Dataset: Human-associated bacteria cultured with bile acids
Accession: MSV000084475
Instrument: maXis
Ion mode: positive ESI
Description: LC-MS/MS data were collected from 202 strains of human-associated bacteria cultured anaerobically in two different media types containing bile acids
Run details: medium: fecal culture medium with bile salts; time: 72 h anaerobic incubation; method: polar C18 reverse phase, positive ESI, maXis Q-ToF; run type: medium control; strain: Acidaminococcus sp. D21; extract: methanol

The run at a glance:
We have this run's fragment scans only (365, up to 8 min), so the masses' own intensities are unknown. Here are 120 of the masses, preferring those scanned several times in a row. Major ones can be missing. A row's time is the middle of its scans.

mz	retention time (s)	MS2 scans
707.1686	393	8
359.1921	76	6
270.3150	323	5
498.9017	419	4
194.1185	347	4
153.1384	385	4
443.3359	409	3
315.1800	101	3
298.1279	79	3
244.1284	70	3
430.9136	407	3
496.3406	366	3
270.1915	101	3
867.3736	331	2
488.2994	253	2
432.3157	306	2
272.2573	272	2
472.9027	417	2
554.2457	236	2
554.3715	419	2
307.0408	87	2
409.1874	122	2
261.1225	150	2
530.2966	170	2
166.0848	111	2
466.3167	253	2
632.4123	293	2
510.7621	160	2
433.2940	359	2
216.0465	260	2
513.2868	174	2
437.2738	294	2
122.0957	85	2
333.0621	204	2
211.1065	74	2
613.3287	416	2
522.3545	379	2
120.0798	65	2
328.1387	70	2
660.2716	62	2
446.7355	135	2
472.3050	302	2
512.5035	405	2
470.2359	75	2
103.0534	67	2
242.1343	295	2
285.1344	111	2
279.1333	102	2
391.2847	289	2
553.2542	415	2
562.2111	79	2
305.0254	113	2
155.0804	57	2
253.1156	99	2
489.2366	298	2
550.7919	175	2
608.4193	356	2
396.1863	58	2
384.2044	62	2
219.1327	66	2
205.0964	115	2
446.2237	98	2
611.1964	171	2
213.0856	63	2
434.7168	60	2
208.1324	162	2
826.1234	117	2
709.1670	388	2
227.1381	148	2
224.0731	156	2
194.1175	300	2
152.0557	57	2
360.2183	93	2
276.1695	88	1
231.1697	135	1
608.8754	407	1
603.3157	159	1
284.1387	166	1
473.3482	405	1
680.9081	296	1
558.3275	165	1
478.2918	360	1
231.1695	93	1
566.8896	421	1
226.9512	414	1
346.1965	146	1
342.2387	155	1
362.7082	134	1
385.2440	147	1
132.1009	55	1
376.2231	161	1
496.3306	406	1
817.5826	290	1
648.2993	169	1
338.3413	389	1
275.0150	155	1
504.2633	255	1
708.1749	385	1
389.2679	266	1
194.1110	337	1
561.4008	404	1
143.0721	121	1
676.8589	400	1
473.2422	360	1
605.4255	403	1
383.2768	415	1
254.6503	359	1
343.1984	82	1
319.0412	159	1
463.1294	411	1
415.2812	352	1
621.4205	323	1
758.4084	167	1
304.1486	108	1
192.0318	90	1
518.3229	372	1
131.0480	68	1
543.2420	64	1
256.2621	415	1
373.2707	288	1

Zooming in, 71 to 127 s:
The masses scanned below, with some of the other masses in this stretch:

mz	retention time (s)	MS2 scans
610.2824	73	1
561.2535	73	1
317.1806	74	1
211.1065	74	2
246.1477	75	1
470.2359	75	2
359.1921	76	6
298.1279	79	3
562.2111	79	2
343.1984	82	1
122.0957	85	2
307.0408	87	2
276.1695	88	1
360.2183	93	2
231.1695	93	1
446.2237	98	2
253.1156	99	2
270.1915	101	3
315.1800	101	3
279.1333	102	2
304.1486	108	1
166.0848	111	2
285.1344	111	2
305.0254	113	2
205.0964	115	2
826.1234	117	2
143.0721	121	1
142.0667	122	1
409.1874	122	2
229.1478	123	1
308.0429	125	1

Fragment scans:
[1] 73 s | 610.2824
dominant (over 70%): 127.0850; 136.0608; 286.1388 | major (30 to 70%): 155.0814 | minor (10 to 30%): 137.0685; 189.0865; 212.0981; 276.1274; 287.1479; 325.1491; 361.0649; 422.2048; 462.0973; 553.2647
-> Tentatively NCC(=O)N1CCCC1C(=O)N1CC(O)CC1C(=O)NCC(=O)N1CCCC1C(=O)N1CC(O)CC1C(=O)NCC(=O)O or a related isomer (C26H39N7O10, [M+H]+). A better scan would help confirm this.
Fragment ions:
  553.2647 = C24H37N6O9+ loss of C2H3NO
  287.1479 = C14H23O6+
  286.1388 = C12H20N3O5+
  189.0865 = C7H13N2O4+
  155.0814 = C7H11N2O2+

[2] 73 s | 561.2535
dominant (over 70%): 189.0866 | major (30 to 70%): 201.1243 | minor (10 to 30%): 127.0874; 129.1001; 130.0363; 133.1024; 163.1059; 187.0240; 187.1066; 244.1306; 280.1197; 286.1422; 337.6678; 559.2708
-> Fragments with one fitting formula: 127.0874 C6H11N2O+. Formula: undetermined. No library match.

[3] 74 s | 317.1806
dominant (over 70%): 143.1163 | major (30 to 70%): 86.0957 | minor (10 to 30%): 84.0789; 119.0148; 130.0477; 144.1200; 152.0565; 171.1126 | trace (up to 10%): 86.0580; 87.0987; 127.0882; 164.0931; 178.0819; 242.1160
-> Ion formula probably C13H25N4O5+. A better scan would help confirm this. Much of the strong signal is not assigned to this ion.

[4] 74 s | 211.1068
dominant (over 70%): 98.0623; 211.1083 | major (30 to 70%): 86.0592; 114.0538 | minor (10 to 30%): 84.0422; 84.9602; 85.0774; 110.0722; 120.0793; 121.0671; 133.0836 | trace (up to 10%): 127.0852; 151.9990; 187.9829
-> Ion formula probably C10H15N2O3+. A better scan would help confirm this.

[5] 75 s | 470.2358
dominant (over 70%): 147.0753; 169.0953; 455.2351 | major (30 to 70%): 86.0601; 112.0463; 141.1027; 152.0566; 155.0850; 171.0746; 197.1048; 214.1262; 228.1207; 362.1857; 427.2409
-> Fragments with one fitting formula: 155.0850 C12H11+, 141.1027 C7H13N2O+, 86.0601 C4H8NO+. Formula: undetermined. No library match.

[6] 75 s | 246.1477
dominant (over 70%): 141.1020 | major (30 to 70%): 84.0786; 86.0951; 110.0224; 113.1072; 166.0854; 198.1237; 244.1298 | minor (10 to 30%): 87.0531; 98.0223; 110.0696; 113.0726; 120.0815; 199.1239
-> Ion formula probably C15H20NO2+. A better scan would help confirm this. Much of the strong signal is not assigned to this ion.

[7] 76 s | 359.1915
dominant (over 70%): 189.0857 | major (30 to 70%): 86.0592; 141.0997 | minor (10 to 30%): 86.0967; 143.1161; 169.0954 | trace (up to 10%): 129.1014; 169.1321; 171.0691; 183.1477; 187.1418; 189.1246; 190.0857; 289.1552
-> Ion formula probably C15H27N4O6+. A better scan would help confirm this.

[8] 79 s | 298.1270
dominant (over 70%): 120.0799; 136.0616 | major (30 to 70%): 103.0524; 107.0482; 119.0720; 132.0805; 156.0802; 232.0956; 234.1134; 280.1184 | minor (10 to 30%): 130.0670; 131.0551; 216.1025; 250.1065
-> Ion C14H20NO6+, likely [M+H]+ of C14H19NO6; structure open.
Fragment ions:
  280.1184 = C14H18NO5+ loss of H2O
  250.1065 = C13H16NO4+ loss of CH4O2
  234.1134 = C13H16NO3+ loss of CH2O2 + H2O
  232.0956 = C13H14NO3+
  216.1025 = C13H14NO2+
  156.0802 = C11H10N+
  132.0805 = C9H10N+
  120.0799 = C8H10N+
  119.0720 = C8H9N+•
  107.0482 = C7H7O+
Ranked candidates for C14H19NO6 [M+H]+:
  O=C(O)C(Cc1ccccc1)NCC(=O)C(O)C(O)CO 22%
  O=C(O)C(Cc1ccccc1)NCC1(O)OCC(O)C1O 10%
  O=CC(NC(Cc1ccccc1)C(=O)O)C(O)C(O)CO (in silico) 3%
  other 65%

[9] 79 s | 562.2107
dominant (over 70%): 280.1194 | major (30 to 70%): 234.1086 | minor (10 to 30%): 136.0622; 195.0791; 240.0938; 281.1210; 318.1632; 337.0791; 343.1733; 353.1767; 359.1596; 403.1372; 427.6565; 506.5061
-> Ion formula probably C24H36NO14+. A better scan would help confirm this.
Fragment ions:
  403.1372 = C21H23O8+
  359.1596 = C16H25NO8+•
  353.1767 = C22H25O4+
  343.1733 = C17H27O7+
  337.0791 = C15H15NO8+•
  318.1632 = C22H22O2+•
  280.1194 = C14H18NO5+
  240.0938 = C19H12+•

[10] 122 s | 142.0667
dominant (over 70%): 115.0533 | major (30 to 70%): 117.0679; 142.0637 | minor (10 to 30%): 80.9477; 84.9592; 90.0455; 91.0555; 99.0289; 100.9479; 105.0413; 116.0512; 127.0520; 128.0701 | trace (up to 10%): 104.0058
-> Formula: undetermined. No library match.

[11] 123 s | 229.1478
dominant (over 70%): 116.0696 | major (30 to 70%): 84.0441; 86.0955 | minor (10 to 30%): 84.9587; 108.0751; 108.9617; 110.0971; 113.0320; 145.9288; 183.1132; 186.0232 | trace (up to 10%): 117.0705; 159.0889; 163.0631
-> Fragments with one fitting formula: 110.0971 C7H12N+, 86.0955 C5H12N+. Possible markers: 86.0955 (leucine or isoleucine immonium). Formula: undetermined. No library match.

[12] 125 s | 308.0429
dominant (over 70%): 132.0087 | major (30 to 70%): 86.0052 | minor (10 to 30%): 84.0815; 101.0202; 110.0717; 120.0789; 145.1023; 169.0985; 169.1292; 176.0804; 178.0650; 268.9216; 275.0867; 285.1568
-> Fragments with one fitting formula: 84.0815 C5H10N+. Possible markers: 84.0815 (lysine or pipecolate immonium). Ranked ion formulas (unconfirmed): C10H14NO8S+ 0.09. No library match.

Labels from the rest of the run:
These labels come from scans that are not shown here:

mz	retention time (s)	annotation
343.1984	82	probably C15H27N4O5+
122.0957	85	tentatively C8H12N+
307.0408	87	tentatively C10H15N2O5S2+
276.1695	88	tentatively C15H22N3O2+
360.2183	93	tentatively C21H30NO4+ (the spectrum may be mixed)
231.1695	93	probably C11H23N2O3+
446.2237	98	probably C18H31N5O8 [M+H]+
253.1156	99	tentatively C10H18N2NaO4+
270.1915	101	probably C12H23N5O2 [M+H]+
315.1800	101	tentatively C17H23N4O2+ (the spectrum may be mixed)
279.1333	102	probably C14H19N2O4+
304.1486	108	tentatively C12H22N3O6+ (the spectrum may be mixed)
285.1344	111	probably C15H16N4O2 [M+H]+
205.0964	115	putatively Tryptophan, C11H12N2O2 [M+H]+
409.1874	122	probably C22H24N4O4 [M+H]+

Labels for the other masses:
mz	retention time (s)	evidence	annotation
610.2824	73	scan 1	tentatively NCC(=O)N1CCCC1C(=O)N1CC(O)CC1C(=O)NCC(=O)N1CCCC1C(=O)N1CC(O)CC1C(=O)NCC(=O)O or an isomer, C26H39N7O10 [M+H]+
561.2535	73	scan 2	no label
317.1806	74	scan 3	tentatively C13H25N4O5+ (the spectrum may be mixed)
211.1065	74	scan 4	tentatively C10H15N2O3+
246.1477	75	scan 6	tentatively C15H20NO2+ (the spectrum may be mixed)
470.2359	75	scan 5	no label
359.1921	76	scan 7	tentatively C15H27N4O6+
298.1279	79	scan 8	probably C14H19NO6 [M+H]+
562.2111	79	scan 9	tentatively C24H36NO14+
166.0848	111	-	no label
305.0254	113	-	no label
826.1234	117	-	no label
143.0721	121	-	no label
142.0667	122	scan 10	no label
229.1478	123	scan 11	no label
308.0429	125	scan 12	no label